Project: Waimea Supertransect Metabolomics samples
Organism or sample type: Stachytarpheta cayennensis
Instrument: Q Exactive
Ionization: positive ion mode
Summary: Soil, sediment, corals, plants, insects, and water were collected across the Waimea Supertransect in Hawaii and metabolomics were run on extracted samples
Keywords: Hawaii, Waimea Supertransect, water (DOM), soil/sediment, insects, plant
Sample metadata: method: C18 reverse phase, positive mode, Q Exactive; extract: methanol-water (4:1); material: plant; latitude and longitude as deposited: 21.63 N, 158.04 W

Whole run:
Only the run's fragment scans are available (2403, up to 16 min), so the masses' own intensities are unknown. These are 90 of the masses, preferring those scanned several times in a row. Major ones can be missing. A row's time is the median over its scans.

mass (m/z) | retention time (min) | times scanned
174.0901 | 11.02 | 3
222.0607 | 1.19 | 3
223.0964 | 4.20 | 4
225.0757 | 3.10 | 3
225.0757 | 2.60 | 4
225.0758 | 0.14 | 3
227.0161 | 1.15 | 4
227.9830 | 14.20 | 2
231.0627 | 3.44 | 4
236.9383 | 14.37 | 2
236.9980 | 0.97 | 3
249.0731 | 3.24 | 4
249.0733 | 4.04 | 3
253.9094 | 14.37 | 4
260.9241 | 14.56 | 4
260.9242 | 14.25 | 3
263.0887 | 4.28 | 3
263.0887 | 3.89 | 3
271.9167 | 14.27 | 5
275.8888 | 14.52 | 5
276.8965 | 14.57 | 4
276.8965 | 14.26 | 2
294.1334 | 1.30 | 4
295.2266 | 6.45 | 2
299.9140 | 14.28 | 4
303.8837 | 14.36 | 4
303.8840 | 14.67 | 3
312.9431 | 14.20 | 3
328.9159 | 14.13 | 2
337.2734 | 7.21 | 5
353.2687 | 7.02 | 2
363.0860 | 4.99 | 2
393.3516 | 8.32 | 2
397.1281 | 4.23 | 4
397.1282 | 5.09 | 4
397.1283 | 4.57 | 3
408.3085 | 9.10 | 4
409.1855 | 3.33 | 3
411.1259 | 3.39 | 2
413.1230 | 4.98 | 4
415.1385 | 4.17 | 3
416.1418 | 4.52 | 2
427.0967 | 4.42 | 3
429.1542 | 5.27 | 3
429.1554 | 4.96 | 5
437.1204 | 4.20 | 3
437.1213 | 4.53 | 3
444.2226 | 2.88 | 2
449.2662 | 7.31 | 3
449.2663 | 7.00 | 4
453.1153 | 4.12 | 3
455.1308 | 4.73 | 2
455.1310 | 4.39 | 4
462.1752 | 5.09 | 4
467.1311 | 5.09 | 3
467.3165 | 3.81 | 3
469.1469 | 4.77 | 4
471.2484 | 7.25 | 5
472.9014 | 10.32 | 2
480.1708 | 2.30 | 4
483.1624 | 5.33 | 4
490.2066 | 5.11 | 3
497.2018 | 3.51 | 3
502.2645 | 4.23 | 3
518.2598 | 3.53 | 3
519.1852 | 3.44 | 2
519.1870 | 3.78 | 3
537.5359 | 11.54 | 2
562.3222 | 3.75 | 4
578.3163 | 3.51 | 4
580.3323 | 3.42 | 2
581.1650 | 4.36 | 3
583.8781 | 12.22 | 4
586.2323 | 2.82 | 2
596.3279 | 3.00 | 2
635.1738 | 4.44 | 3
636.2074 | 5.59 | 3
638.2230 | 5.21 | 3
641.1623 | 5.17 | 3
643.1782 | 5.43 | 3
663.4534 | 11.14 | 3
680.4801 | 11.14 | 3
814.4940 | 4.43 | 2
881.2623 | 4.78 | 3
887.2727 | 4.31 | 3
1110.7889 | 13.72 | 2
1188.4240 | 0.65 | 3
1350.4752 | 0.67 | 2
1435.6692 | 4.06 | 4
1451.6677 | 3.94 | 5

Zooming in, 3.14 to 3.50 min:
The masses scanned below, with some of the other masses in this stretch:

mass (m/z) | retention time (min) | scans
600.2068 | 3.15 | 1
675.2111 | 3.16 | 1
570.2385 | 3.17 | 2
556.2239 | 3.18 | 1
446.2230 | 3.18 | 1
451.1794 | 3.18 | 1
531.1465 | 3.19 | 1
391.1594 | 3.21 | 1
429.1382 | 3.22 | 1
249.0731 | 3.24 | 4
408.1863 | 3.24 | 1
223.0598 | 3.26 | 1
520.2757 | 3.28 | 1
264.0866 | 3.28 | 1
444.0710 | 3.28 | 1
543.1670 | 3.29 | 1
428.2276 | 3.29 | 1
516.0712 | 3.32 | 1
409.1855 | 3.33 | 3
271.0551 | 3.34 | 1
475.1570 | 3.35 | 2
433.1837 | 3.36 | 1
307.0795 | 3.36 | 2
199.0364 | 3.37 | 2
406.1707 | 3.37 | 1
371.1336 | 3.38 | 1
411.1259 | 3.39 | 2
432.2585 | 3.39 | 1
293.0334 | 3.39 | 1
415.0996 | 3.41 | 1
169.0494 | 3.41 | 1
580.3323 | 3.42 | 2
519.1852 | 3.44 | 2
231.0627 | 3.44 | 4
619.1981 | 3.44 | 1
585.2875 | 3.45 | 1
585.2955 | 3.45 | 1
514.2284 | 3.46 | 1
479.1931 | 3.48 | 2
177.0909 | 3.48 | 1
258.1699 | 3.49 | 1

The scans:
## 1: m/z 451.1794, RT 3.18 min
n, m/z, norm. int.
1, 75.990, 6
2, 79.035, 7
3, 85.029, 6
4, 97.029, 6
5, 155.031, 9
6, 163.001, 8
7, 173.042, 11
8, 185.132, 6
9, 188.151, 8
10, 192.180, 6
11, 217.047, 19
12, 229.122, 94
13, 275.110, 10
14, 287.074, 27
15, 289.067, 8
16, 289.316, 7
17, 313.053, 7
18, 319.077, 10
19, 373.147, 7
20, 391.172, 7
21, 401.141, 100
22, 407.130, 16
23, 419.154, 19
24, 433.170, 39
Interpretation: Precursor loses H2O to 433.170, CH4O to 419.154.

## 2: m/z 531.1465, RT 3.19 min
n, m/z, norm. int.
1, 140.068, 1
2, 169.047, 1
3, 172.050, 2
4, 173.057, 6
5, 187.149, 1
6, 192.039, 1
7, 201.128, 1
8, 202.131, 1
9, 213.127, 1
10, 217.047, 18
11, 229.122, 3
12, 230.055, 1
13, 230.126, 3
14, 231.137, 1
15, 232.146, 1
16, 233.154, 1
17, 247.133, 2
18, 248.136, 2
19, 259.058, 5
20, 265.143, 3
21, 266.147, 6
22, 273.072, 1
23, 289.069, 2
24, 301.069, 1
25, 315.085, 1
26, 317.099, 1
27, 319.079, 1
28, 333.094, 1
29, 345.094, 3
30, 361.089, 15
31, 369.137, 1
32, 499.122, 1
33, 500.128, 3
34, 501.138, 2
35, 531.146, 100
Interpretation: Best ion formula, uncertain: C24H28NaO12+. This scan alone may not settle the call.
Peaks: 531.146 C24H28NaO12+ (precursor); 501.138 C23H26NaO11+ (CH2O lost); 500.128 C23H25NaO11+•; 361.089 C16H18NaO8+; 319.079 C14H16NaO7+; 289.069 C13H14NaO6+; 265.143 C15H21O4+; 259.058 C12H12NaO5+; 247.133 C15H19O3+; 217.047 C10H10NaO4+; 213.127 C15H17O+; 173.057 C9H10NaO2+; 172.050 C9H9NaO2+•; 169.047 C6H10NaO4+

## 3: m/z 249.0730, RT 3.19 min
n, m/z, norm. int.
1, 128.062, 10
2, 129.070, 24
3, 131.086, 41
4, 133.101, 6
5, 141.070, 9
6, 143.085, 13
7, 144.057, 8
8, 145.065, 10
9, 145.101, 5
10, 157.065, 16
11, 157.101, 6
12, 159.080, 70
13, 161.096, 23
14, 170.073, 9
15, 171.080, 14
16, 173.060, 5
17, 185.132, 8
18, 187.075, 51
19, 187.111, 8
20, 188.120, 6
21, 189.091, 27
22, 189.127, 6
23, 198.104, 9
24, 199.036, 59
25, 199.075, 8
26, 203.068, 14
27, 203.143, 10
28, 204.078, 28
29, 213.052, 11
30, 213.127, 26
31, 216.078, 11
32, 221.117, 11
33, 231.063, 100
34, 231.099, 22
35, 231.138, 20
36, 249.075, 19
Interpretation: [M+Na]+ of C11H14O5; best candidate, uncertain: Genipin, COC(=O)C1=COC(O)C2C(CO)=CCC12. Likely class: Prenol lipids. This scan alone may not settle the call.
Peaks: 249.075 C11H14NaO5+ (precursor); 231.063 C11H12NaO4+ (H2O lost); 203.068 C10H12NaO3+ (CH2O2 lost); 173.060 C11H9O2+; 157.065 C11H9O+; 145.065 C10H9O+; 131.086 C10H11+; 129.070 C10H9+; 128.062 C10H8+•
Candidates for C11H14O5 [M+Na]+, with the chance of each: Genipin, COC(=O)C1=COC(O)C2C(CO)=CCC12: 54%; COC(=O)C1=C2CCC(C)=C2C(O)OC1O: 6%; other: 40%

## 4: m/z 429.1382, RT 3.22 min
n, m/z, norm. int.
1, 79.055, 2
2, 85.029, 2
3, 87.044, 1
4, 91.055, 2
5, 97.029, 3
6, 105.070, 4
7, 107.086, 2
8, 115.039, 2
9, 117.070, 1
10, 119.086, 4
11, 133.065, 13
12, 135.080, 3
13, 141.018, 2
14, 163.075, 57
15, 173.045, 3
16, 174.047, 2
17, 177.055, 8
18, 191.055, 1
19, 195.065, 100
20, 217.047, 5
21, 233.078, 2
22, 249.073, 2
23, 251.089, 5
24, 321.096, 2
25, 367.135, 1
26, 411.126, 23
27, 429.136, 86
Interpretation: C17H26NaO11+; most likely C17H26O11 as [M+Na]+. No structure assigned. This scan alone may not settle the call.
Peaks: 429.136 C17H26NaO11+ (precursor); 411.126 C17H24NaO10+ (H2O lost); 251.089 C11H16NaO5+; 217.047 C10H10NaO4+; 195.065 C10H11O4+; 177.055 C10H9O3+; 163.075 C10H11O2+; 133.065 C9H9O+
Candidates for C17H26O11 [M+Na]+, with the chance of each: Ipolamiide, COC(=O)C1=COC(OC2OC(CO)C(O)C(O)C2O)C2C(C)(O)CCC12O: 11%; Shanzhiside methyl ester, COC(=O)C1=COC(OC2OC(CO)C(O)C(O)C2O)C2C1C(O)CC2(C)O: 3%; COC(=O)C1=COC(OC2OC(CO)C(O)C(O)C2O)C2C(C)C(O)CC12O: 3%; other: 83%

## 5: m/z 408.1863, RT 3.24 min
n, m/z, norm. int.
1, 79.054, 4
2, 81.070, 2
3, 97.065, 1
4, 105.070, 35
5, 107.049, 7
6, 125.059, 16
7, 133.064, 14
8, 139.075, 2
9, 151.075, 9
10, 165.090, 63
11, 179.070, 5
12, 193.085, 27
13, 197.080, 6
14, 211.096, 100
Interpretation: Best ion formula, uncertain: C17H30NO10+. This scan alone may not settle the call.

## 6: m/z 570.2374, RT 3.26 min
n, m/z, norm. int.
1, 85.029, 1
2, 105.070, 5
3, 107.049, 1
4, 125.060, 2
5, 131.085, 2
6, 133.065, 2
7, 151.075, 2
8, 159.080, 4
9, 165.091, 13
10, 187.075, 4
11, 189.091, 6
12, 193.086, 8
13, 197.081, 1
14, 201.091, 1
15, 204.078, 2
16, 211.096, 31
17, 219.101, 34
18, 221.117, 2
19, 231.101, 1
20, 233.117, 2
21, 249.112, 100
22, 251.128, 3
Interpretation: C23H40NO15+; most likely C23H36O15 as [M+NH4]+. No structure assigned. Likely class: Prenol lipids. This scan alone may not settle the call.
Peaks: 249.112 C14H17O4+; 219.101 C13H15O3+; 211.096 C11H15O4+; 193.086 C11H13O3+; 189.091 C12H13O2+; 187.075 C12H11O2+; 165.091 C10H13O2+; 159.080 C11H11O+; 105.070 C8H9+

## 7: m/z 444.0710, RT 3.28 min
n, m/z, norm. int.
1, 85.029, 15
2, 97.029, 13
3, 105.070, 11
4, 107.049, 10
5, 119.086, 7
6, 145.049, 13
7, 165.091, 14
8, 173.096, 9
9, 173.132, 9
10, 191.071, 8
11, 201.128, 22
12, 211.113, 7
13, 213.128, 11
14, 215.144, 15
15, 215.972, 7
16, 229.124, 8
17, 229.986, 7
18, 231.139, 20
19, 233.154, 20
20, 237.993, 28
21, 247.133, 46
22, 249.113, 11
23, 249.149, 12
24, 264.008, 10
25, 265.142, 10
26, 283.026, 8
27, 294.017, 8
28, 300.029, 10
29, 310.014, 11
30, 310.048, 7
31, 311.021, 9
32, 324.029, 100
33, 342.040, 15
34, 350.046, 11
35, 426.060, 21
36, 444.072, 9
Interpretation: Likely calcium adduct ion: CaC14H25O11Cl+.

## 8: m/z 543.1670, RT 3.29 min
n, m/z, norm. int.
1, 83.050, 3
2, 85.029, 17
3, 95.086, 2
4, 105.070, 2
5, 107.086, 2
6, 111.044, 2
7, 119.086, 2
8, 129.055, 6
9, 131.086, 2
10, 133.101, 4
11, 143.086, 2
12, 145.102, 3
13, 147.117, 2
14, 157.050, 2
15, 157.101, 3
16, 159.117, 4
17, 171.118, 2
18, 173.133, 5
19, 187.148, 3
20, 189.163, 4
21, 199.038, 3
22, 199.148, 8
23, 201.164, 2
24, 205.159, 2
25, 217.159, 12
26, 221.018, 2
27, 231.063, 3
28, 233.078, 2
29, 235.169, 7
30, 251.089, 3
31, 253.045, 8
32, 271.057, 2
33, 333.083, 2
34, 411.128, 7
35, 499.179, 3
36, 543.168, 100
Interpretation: C22H32NaO14+; most likely C22H32O14 as [M+Na]+. No structure assigned. This ion alone may not settle the call.
Peaks: 543.168 C22H32NaO14+ (precursor); 499.179 C21H32NaO12+ (CO2 lost); 411.128 C19H23O10+; 333.083 C13H17O10+; 251.089 C11H16NaO5+; 235.169 C15H23O2+; 233.078 C11H14NaO4+; 231.063 C11H12NaO4+; 217.159 C15H21O+; 205.159 C14H21O+; 201.164 C15H21+; 199.148 C15H19+; 199.038 C10H8NaO3+; 189.163 C14H21+; 187.148 C14H19+; 173.133 C13H17+; 171.118 C13H15+; 159.117 C12H15+; 157.101 C12H13+; 157.050 C7H9O4+; 147.117 C11H15+; 145.102 C11H13+; 143.086 C11H11+; 133.101 C10H13+; 131.086 C10H11+; 129.055 C6H9O3+; 119.086 C9H11+; 111.044 C6H7O2+; 107.086 C8H11+; 105.070 C8H9+; 95.086 C7H11+; 85.029 C4H5O2+; 83.050 C5H7O+

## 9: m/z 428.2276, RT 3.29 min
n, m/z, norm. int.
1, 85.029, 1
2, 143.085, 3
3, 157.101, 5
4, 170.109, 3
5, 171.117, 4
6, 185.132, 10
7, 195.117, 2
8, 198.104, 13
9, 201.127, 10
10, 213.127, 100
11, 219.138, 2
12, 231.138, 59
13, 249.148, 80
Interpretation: Tentatively Pteroside D, Cc1cc2c(c(C)c1CCOC1OC(CO)C(O)C(O)C1O)C(=O)C(C)(C)C2O or a related isomer (C21H30O8, [M+NH4]+).
Peaks: 249.148 C15H21O3+; 231.138 C15H19O2+; 213.127 C15H17O+; 201.127 C14H17O+; 198.104 C14H14O+•; 185.132 C14H17+; 171.117 C13H15+; 157.101 C12H13+
Candidates for C21H30O8 [M+NH4]+, with the chance of each: Pteroside D, Cc1cc2c(c(C)c1CCOC1OC(CO)C(O)C(O)C1O)C(=O)C(C)(C)C2O: 31%; Pteroside A, Cc1cc2c(c(C)c1CCOC1OC(CO)C(O)C(O)C1O)C(=O)C(C)(CO)C2: 24%; Cc1cc2c(c(CO)c1CCOC1OC(CO)C(O)C(O)C1O)C(=O)C(C)C2C: 4%; other: 41%

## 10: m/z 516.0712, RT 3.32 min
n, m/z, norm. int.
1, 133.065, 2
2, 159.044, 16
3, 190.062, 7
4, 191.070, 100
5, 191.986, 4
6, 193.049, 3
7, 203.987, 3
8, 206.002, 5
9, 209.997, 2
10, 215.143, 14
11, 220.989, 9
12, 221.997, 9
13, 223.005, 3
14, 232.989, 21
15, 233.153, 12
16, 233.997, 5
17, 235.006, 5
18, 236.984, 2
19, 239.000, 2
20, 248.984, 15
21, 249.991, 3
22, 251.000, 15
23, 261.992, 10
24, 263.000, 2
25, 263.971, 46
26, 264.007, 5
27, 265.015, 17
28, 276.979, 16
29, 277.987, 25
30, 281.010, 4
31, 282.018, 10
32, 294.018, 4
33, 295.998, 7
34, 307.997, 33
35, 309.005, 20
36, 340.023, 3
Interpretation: Likely metal adduct ion.

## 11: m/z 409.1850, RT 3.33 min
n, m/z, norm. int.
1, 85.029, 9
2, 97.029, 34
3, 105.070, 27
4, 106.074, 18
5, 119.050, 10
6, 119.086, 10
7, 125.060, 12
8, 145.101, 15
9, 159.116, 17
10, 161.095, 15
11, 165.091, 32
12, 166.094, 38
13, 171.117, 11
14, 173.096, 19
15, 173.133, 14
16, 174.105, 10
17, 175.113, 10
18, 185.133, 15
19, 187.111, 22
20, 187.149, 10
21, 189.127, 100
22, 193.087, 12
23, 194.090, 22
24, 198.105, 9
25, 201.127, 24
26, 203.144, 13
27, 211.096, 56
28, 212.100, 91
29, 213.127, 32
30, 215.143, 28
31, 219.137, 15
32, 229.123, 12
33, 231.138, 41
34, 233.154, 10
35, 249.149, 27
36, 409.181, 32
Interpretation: Ion formula C21H29O8+; adduct and structure open. This scan alone may not settle the call.
Peaks: 409.181 C21H29O8+ (precursor); 249.149 C15H21O3+; 233.154 C15H21O2+; 231.138 C15H19O2+; 229.123 C15H17O2+; 215.143 C15H19O+; 211.096 C11H15O4+; 203.144 C14H19O+; 201.127 C14H17O+; 193.087 C11H13O3+; 189.127 C13H17O+; 187.149 C14H19+; 187.111 C13H15O+; 185.133 C14H17+; 175.113 C12H15O+; 174.105 C12H14O+•; 173.133 C13H17+; 173.096 C12H13O+; 171.117 C13H15+; 165.091 C10H13O2+; 159.116 C12H15+; 145.101 C11H13+; 125.060 C7H9O2+; 119.086 C9H11+; 119.050 C8H7O+; 105.070 C8H9+; 97.029 C5H5O2+; 85.029 C4H5O2+

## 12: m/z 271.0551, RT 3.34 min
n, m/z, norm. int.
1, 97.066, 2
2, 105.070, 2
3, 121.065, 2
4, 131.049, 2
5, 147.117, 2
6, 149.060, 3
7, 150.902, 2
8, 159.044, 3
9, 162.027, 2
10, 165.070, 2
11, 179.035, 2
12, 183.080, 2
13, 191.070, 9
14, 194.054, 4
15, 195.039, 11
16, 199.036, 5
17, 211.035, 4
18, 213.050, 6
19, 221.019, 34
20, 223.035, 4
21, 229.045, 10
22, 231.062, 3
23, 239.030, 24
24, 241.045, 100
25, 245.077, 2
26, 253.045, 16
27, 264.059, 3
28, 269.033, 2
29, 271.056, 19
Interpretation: Likely metal adduct ion.

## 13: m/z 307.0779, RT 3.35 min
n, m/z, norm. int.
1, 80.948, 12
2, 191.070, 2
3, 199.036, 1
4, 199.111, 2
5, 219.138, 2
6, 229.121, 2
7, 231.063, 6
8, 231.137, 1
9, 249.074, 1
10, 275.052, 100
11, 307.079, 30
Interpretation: C13H16NaO7+; most likely C13H16O7 as [M+Na]+. No structure assigned.
Peaks: 307.079 C13H16NaO7+ (precursor); 275.052 C12H12NaO6+ (CH4O lost); 231.063 C11H12NaO4+ (C2H4O3 lost)

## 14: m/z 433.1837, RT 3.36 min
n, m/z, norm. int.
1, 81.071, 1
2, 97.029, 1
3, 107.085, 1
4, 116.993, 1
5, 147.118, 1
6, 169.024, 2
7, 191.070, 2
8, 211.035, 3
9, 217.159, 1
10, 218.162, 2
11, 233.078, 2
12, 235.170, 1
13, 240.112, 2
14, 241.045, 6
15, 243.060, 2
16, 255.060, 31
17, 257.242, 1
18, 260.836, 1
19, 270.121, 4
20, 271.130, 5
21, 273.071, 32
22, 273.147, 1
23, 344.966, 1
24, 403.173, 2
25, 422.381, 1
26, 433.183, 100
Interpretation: Comes out with scan 9, and the two masses fit one molecule, C21H30O8, as [M+NH4]+ there and [M+Na]+ here. So this ion is probably C21H30NaO8+.

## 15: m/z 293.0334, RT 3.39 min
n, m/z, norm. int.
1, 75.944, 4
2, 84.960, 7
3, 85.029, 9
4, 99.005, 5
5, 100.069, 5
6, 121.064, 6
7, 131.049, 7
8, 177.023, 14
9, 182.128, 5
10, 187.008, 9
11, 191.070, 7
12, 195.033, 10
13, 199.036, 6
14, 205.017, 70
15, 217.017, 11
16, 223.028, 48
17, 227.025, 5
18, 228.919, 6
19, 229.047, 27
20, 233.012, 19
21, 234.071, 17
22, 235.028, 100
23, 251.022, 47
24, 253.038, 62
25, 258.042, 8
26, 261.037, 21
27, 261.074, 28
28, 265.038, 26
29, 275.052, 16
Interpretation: Precursor loses C2H2O to 251.022, C2H4O2 to 233.012. Fragments with one fitting formula: 131.049 C9H7O+, 85.029 C4H5O2+.

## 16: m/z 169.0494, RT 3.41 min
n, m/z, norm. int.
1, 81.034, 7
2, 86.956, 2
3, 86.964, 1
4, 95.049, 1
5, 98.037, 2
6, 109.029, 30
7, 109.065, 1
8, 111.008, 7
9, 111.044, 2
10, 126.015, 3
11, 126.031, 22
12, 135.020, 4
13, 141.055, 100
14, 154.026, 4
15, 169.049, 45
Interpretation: C8H9O4+; most likely C8H8O4 as [M+H]+. No structure assigned.
Peaks: 169.049 C8H9O4+ (precursor); 141.055 C7H9O3+ (CO lost); 126.031 C6H6O3+•; 111.008 C5H3O3+ (C3H6O lost); 109.029 C6H5O2+ (C2H4O2 lost); 81.034 C5H5O+ (C3H4O3 lost)

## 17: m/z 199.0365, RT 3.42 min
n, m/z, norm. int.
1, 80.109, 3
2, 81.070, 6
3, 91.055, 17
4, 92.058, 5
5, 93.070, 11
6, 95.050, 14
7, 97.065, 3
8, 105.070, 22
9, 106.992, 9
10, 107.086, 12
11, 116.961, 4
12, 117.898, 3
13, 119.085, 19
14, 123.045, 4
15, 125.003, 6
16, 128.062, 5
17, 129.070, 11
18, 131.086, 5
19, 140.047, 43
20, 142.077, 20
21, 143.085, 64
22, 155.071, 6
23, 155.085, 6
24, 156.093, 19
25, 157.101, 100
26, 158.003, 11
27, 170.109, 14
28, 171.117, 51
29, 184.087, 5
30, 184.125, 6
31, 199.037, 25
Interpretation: Best ion formula, uncertain: C10H8NaO3+. Possibly formed in the source. Much of the strong signal is not assigned to this ion.

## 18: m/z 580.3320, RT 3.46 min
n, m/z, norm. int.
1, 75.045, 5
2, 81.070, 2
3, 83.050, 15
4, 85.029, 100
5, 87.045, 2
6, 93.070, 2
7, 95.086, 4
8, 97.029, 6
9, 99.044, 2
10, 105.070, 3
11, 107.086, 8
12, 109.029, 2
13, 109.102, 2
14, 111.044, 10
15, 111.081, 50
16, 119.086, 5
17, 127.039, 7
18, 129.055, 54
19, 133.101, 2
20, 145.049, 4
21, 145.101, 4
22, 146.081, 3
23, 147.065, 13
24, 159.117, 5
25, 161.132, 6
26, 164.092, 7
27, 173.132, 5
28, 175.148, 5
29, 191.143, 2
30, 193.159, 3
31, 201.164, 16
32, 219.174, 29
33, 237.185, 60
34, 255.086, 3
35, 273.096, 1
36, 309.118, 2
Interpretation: C27H50NO12+; most likely C27H46O12 as [M+NH4]+. No structure assigned.
Peaks: 237.185 C15H25O2+; 219.174 C15H23O+; 201.164 C15H21+; 175.148 C13H19+; 173.132 C13H17+; 164.092 C6H14NO4+; 161.132 C12H17+; 159.117 C12H15+; 147.065 C6H11O4+; 129.055 C6H9O3+; 127.039 C6H7O3+; 119.086 C9H11+; 111.081 C7H11O+; 111.044 C6H7O2+; 107.086 C8H11+; 97.029 C5H5O2+; 95.086 C7H11+; 85.029 C4H5O2+; 83.050 C5H7O+; 75.045 C3H7O2+

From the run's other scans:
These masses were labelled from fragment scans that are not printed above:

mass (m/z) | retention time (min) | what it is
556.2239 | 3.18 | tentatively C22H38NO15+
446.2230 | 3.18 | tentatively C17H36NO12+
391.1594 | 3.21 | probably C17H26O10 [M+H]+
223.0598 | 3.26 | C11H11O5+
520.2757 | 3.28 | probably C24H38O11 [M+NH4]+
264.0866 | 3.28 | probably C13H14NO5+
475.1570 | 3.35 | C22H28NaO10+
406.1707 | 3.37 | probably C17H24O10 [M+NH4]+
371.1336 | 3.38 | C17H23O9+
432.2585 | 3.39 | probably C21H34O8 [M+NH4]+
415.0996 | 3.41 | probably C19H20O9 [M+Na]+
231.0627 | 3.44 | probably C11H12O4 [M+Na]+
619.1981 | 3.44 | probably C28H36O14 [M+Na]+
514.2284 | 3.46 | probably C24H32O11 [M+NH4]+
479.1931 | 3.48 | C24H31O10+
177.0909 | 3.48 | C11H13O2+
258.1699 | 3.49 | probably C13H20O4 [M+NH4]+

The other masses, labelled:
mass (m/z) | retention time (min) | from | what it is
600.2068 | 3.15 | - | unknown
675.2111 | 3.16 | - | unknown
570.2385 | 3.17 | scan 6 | probably C23H36O15 [M+NH4]+
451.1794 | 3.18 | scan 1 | unknown
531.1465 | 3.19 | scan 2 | tentatively C24H28NaO12+
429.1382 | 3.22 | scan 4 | probably C17H26O11 [M+Na]+
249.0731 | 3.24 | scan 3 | tentatively Genipin, C11H14O5 [M+Na]+
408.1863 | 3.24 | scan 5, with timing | probably [M+NH4]+ of the molecule that gives 391.1594 (C17H26O10)
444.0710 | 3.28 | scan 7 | probably a calcium adduct ion
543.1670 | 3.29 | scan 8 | probably C22H32O14 [M+Na]+
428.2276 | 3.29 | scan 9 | tentatively Pteroside D or an isomer, C21H30O8 [M+NH4]+
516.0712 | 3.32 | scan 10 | probably a metal adduct ion
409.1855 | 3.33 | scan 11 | probably C21H29O8+
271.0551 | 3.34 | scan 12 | probably a metal adduct ion
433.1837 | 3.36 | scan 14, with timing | probably [M+Na]+ of the molecule that gives 428.2276 (tentatively Pteroside D or an isomer)
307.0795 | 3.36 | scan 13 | probably C13H16O7 [M+Na]+
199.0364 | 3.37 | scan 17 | tentatively C10H8NaO3+ (the spectrum may be mixed)
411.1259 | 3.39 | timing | probably [M+Na]+ of the molecule that gives 406.1707 (C17H24O10)
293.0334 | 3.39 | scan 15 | unknown
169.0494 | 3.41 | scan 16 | probably C8H8O4 [M+H]+
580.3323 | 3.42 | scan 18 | probably C27H46O12 [M+NH4]+
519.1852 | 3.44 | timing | probably [M+Na]+ of the molecule that gives 514.2284 (C24H32O11)
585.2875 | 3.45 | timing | probably [M+Na]+ of the molecule that gives 580.3323 (C27H46O12)
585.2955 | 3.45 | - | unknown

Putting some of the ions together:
- At 3.21 min, 2 masses probably come from one molecule, C17H26O10: 391.1594 [M+H]+ and 408.1863 [M+NH4]+.
- At 3.29 min, 2 masses probably come from one molecule, tentatively Pteroside D or an isomer (C21H30O8): 428.2276 [M+NH4]+ and 433.1837 [M+Na]+.
- At 3.37 min, 2 masses probably come from one molecule, C17H24O10: 406.1707 [M+NH4]+ and 411.1259 [M+Na]+.
- At 3.42 min, 2 masses probably come from one molecule, C27H46O12: 580.3323 [M+NH4]+ and 585.2875 [M+Na]+.
- At 3.46 min, 2 masses probably come from one molecule, C24H32O11: 514.2284 [M+NH4]+ and 519.1852 [M+Na]+.